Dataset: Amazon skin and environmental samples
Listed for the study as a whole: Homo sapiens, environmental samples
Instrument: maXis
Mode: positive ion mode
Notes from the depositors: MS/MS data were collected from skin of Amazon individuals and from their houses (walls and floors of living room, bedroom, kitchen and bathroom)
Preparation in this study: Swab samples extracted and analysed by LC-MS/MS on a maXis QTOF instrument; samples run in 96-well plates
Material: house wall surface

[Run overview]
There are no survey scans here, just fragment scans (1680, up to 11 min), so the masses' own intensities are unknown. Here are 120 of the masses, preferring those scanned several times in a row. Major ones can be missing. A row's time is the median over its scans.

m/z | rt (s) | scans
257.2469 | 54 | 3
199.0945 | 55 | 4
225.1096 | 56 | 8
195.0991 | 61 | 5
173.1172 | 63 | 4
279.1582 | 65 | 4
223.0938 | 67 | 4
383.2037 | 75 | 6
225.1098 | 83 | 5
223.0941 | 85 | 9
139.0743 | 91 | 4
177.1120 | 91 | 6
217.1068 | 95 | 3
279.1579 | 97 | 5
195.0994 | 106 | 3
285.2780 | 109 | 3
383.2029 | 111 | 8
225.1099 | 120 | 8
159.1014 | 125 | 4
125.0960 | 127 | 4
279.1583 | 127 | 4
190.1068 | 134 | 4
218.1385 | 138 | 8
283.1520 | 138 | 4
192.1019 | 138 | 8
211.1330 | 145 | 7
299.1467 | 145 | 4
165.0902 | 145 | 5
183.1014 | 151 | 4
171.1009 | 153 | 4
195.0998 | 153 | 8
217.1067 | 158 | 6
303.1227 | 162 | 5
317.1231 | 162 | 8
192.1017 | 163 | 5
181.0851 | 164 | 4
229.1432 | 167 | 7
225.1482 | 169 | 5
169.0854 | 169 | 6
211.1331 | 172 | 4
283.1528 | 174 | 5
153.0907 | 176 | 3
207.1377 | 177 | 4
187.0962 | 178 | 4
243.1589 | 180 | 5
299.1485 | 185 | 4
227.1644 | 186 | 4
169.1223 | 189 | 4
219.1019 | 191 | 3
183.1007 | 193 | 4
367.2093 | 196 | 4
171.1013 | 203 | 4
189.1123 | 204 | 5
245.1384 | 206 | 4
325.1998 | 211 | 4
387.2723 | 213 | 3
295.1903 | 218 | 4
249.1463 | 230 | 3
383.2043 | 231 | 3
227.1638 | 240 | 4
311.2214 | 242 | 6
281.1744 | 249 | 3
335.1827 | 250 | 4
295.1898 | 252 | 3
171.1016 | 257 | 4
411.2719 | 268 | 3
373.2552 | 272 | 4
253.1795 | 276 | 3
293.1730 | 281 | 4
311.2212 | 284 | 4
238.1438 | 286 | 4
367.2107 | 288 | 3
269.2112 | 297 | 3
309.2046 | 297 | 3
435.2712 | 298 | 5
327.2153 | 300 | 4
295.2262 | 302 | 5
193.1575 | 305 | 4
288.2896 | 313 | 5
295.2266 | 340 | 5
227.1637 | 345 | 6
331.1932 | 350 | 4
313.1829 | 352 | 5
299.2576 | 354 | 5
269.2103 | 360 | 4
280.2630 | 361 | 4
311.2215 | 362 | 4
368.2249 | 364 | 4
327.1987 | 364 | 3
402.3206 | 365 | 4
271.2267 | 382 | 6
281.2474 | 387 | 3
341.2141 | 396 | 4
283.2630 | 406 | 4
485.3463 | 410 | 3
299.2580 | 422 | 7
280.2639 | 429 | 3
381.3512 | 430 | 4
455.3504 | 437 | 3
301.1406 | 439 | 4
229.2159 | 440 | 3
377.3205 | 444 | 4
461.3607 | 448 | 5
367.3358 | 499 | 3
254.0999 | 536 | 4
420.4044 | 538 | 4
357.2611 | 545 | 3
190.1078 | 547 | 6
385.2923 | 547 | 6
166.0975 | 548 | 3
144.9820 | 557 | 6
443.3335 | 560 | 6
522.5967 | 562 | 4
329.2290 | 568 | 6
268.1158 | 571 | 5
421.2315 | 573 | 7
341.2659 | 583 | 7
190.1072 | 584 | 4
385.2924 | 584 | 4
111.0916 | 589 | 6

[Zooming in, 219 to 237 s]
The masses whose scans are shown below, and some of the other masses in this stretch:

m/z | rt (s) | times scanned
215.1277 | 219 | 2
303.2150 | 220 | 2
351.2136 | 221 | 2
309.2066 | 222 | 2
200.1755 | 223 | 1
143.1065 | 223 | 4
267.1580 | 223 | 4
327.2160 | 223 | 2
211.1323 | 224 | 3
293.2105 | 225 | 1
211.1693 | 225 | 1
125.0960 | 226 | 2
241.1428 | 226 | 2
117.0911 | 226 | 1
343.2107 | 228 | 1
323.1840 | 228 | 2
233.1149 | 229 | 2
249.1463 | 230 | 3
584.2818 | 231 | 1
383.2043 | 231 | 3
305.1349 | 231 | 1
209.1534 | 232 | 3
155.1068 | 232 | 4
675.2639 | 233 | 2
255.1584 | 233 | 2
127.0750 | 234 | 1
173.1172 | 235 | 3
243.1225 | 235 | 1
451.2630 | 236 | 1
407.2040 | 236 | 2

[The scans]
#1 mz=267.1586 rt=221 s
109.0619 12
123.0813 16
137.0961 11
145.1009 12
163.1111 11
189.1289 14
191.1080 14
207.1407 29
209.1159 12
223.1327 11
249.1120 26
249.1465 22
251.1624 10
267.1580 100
Tentative composition C15H23O4+. This scan alone may not settle the call.

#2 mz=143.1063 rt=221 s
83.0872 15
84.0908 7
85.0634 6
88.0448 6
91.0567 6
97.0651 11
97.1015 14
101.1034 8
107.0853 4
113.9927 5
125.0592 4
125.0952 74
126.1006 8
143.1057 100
Ion C8H15O2+, likely [M+H]+ of C8H14O2; structure open. This scan alone may not settle the call. Confidence 0.90.
Candidates for C8H14O2 [M+H]+, with the chance of each:
  0.09 gamma-Octanolactone, CCCCC1CCC(=O)O1
  0.04 3,6-Octanedione, CCC(=O)CCC(=O)CC
  0.03 6-methylheptane-2,5-dione, CC(=O)CCC(=O)C(C)C
  0.03 3-methylheptane-2,6-dione, CC(=O)CCC(C)C(C)=O
  0.03 2,5-Octanedione, CCCC(=O)CCC(C)=O
  0.78 none of these
Peak formulas, by exact mass:
  97.0651: C6H9O+ (loss of C2H6O)
  97.1015: C7H13+ (loss of CH2O2)
  107.0853: C8H11+ (loss of 2 H2O)
  125.0952: C8H13O+ (loss of H2O)
  143.1057: C8H15O2+ precursor

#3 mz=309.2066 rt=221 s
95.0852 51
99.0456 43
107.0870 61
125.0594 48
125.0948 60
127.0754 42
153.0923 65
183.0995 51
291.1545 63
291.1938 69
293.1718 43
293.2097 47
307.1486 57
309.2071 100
Tentative composition C18H29O4+. This scan alone may not settle the call.

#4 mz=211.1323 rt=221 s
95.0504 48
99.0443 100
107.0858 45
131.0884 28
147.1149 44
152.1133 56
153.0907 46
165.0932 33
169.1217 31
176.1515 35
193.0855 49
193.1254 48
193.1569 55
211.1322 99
Tentative composition C12H19O3+. Much of the strong signal is not assigned to this ion.

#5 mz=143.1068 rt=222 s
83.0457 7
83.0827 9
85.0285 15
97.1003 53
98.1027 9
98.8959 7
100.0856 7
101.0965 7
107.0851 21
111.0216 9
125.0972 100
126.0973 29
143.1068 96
Ion formula C8H15O2+; adduct and structure open. This scan alone may not settle the call.

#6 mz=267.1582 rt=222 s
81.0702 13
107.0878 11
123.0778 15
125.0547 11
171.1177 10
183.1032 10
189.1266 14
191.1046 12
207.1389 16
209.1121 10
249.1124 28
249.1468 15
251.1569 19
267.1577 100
Tentative composition C15H23O4+.

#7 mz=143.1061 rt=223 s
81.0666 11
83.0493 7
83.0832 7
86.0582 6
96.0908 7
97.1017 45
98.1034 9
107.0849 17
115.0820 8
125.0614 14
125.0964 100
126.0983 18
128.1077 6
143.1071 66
Ion C8H15O2+, likely [M+H]+ of C8H14O2; structure open. This scan alone may not settle the call. Confidence 0.81.
Candidates for C8H14O2 [M+H]+, with the chance of each:
  0.08 gamma-Octanolactone, CCCCC1CCC(=O)O1
  0.03 3,6-Octanedione, CCC(=O)CCC(=O)CC
  0.03 6-methylheptane-2,5-dione, CC(=O)CCC(=O)C(C)C
  0.03 3-methylheptane-2,6-dione, CC(=O)CCC(C)C(C)=O
  0.03 2,5-Octanedione, CCCC(=O)CCC(C)=O
  0.80 none of these
Peak formulas, by exact mass:
  83.0493: C5H7O+ (loss of C3H8O)
  97.1017: C7H13+ (loss of CH2O2)
  107.0849: C8H11+ (loss of 2 H2O)
  125.0964: C8H13O+ (loss of H2O)
  143.1071: C8H15O2+ precursor

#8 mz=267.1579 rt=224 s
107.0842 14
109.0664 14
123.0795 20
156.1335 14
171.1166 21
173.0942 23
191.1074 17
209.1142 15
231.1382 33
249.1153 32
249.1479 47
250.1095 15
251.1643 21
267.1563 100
Precursor loses H2O to 249.1479.

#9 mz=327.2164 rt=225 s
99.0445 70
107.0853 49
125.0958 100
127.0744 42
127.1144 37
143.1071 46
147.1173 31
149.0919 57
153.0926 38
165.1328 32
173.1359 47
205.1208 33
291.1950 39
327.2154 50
Tentative composition C18H31O5+.

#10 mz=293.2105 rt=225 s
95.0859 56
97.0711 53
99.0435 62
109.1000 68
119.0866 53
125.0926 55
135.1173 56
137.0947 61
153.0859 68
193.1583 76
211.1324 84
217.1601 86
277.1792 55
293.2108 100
Tentative composition C18H29O3+.

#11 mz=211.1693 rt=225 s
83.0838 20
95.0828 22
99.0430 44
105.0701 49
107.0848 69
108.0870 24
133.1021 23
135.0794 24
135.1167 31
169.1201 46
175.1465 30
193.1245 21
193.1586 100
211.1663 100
Precursor loses H2O to 193.1586. Formula candidates: C13H23O2+, score 0.88. If C13H23O2+: fragment formulas: 193.1586 C13H21O+, 135.1167 C10H15+, 133.1021 C10H13+, 107.0848 C8H11+, 105.0701 C8H9+, 99.0430 C5H7O2+.

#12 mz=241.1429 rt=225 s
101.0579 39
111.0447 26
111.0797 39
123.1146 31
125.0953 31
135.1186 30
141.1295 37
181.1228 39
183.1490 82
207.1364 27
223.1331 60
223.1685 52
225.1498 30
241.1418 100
Tentative composition C13H21O4+. This scan alone may not settle the call. Much of the strong signal is not assigned to this ion.

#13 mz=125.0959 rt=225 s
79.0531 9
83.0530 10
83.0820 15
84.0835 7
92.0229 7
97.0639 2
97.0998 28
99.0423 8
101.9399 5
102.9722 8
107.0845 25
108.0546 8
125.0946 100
Ion C8H13O+, likely [M+H]+ of C8H12O; structure open.

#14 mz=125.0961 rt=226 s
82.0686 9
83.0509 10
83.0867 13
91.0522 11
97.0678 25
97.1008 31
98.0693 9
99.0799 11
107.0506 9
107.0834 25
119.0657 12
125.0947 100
Ion C8H13O+, likely [M+H]+ of C8H12O; structure open.

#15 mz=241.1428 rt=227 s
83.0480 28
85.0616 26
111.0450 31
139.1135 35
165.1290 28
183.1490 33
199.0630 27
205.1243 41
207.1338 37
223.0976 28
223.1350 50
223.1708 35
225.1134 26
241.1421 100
Tentative composition C13H21O4+. This scan alone may not settle the call. Much of the strong signal is not assigned to this ion.

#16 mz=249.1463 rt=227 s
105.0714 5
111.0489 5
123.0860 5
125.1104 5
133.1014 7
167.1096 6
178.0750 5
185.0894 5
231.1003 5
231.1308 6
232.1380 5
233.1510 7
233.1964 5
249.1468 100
[M+Na]+ of C13H22O3; best candidate, uncertain: Methyl dihydrojasmonate, CCCCCC1C(=O)CCC1CC(=O)OC.

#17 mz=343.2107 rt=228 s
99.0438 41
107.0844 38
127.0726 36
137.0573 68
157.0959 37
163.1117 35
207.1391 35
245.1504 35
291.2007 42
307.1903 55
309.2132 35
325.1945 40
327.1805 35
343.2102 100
Tentative composition C18H31O6+. This scan alone may not settle the call. Much of the strong signal is not assigned to this ion.

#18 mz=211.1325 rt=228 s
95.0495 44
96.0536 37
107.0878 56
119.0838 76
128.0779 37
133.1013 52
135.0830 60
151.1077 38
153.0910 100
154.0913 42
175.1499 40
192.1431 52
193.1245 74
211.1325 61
By mass alone: 133.1013 C10H13+, 95.0495 C6H7O+.

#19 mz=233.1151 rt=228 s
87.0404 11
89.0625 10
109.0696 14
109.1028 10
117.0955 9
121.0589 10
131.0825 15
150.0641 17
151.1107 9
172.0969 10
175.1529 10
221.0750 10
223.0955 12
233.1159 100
Tentative composition C12H18NaO3+.

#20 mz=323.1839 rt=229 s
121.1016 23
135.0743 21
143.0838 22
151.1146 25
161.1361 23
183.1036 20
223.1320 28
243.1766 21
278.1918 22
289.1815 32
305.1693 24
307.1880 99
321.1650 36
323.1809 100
By mass alone: 121.1016 C9H13+.

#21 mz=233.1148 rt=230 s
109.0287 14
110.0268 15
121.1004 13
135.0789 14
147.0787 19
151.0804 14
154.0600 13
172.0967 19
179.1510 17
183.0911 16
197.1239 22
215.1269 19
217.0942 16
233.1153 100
Tentative composition C12H18NaO3+.

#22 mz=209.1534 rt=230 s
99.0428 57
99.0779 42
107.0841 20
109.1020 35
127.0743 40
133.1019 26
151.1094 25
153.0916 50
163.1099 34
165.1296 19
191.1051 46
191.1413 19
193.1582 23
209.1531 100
Ion formula C13H21O2+; adduct and structure open. This scan alone may not settle the call.

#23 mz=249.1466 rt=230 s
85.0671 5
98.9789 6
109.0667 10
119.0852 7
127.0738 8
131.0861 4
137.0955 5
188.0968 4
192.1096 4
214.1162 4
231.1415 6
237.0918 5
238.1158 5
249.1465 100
Tentative composition C13H22NaO3+. This scan alone may not settle the call.

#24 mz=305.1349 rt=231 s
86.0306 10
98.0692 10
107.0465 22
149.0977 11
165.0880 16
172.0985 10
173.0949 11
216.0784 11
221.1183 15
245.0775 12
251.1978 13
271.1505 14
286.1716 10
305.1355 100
Tentative composition C15H22NaO5+. This scan alone may not settle the call.

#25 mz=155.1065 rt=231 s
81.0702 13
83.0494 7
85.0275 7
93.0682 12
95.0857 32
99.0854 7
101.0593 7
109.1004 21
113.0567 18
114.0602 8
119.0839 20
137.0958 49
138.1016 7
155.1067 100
Ion C9H15O2+, likely [M+H]+ of C9H14O2; structure open. Confidence 0.87.
Candidates for C9H14O2 [M+H]+, with the chance of each:
  0.13 5-pent-1-enyloxolan-2-one, CCCC=CC1CCC(=O)O1
  0.04 5-(3-methylbut-1-enyl)oxolan-2-one, CC(C)C=CC1CCC(=O)O1
  0.83 none of these
Peak formulas, by exact mass:
  81.0702: C6H9+ (loss of C3H6O2)
  83.0494: C5H7O+ (loss of C4H8O)
  85.0275: C4H5O2+ (loss of C5H10)
  95.0857: C7H11+ (loss of C2H4O2)
  101.0593: C5H9O2+ (loss of C4H6)
  109.1004: C8H13+ (loss of CH2O2)
  137.0958: C9H13O+ (loss of H2O)
  155.1067: C9H15O2+ precursor

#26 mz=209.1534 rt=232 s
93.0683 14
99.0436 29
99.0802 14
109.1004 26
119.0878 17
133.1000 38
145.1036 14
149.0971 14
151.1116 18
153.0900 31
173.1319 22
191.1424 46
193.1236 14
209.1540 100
Precursor loses H2O to 191.1424, 2 H2O to 173.1319, C4H8 to 153.0900. By mass alone: 149.0971 C10H13O+, 109.1004 C8H13+.

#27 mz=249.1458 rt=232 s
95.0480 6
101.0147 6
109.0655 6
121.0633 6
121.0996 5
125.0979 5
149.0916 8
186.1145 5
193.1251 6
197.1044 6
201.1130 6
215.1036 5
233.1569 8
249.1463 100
Ion formula C13H22NaO3+; adduct and structure open. This ion alone may not settle the call.

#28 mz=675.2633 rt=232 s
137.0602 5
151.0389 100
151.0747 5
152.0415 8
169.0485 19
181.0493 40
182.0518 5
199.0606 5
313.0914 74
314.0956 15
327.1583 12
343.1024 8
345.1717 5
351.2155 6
Tentatively COc1cc(CC(CO)C(CO)Cc2ccc(OC3OC(COC(=O)c4ccc(O)c(OC)c4)C(O)C(O)C3O)c(OC)c2)ccc1O or a related isomer (C34H42O14, [M+H]+). Confidence 0.57. Class: Lignan glycosides.
Peak formulas, by exact mass:
  137.0602: C8H9O2+
  151.0389: C8H7O3+
  151.0747: C9H11O2+
  169.0485: C8H9O4+
  181.0493: C9H9O4+
  199.0606: C9H11O5+
  313.0914: C14H17O8+
  327.1583: C20H23O4+
  343.1024: C15H19O9+
  345.1717: C20H25O5+
  351.2155: C20H31O5+

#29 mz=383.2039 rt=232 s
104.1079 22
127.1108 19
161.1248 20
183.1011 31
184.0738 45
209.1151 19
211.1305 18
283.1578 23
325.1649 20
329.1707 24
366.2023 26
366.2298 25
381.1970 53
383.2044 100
Precursor loses 3 H2O to 329.1707. By mass alone: 104.1079 C5H14NO+.

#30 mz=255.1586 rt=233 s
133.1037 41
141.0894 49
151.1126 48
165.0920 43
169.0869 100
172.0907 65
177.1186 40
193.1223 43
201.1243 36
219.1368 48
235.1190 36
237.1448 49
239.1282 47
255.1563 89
Precursor loses 2 H2O to 219.1368. By mass alone: 169.0869 C9H13O3+, 165.0920 C10H13O2+, 151.1126 C10H15O+.

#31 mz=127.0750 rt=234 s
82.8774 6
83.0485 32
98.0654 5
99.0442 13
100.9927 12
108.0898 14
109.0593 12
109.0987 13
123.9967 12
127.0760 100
Tentative composition C7H11O2+.

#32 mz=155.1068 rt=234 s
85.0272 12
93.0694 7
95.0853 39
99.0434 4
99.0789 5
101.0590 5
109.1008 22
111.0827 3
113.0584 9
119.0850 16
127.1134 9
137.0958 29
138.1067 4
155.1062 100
Ion C9H15O2+, likely [M+H]+ of C9H14O2; structure open. Confidence 0.90.
Candidates for C9H14O2 [M+H]+, with the chance of each:
  0.14 5-pent-1-enyloxolan-2-one, CCCC=CC1CCC(=O)O1
  0.04 5-(3-methylbut-1-enyl)oxolan-2-one, CC(C)C=CC1CCC(=O)O1
  0.82 none of these
Peak formulas, by exact mass:
  93.0694: C7H9+ (loss of C2H6O2)
  95.0853: C7H11+ (loss of C2H4O2)
  99.0434: C5H7O2+ (loss of C4H8)
  101.0590: C5H9O2+ (loss of C4H6)
  109.1008: C8H13+ (loss of CH2O2)
  119.0850: C9H11+ (loss of 2 H2O)
  137.0958: C9H13O+ (loss of H2O)
  155.1062: C9H15O2+ precursor

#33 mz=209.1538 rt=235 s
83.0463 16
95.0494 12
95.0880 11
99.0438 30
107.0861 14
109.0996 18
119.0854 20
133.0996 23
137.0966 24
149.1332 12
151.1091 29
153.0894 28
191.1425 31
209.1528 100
Ion formula C13H21O2+; adduct and structure open. This scan alone may not settle the call.

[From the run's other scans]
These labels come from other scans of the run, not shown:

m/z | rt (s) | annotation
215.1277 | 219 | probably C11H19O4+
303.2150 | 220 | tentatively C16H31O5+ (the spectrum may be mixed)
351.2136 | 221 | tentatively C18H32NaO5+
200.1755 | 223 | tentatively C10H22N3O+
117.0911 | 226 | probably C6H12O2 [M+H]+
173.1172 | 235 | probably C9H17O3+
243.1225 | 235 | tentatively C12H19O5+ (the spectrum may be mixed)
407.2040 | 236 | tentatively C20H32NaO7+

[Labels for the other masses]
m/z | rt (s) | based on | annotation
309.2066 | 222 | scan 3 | tentatively C18H29O4+
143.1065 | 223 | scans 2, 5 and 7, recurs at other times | probably C8H14O2 [M+H]+ (perhaps background, or a peak's tail)
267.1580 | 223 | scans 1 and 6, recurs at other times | tentatively C15H23O4+ (perhaps background, or a peak's tail)
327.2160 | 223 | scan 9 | tentatively C18H31O5+
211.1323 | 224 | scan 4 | tentatively C12H19O3+ (the spectrum may be mixed)
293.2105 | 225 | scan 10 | tentatively C18H29O3+
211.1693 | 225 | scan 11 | no label
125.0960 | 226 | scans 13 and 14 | probably C8H12O [M+H]+
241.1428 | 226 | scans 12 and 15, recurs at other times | tentatively C13H21O4+ (the spectrum may be mixed) (perhaps background, or a peak's tail)
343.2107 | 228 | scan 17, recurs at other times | tentatively C18H31O6+ (the spectrum may be mixed) (perhaps background, or a peak's tail)
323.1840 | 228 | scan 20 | no label
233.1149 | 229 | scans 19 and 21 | tentatively C12H18NaO3+
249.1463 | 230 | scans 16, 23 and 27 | tentatively Methyl dihydrojasmonate, C13H22O3 [M+Na]+
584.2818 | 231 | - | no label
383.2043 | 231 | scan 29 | no label
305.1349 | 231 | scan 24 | tentatively C15H22NaO5+
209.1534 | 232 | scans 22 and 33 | probably C13H21O2+
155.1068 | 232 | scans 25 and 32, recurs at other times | probably C9H14O2 [M+H]+ (perhaps background, or a peak's tail)
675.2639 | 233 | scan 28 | tentatively COc1cc(CC(CO)C(CO)Cc2ccc(OC3OC(COC(=O)c4ccc(O)c(OC)c4)C(O)C(O)C3O)c(OC)c2)ccc1O or an isomer, C34H42O14 [M+H]+
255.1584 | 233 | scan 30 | no label
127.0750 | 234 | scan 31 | tentatively C7H11O2+
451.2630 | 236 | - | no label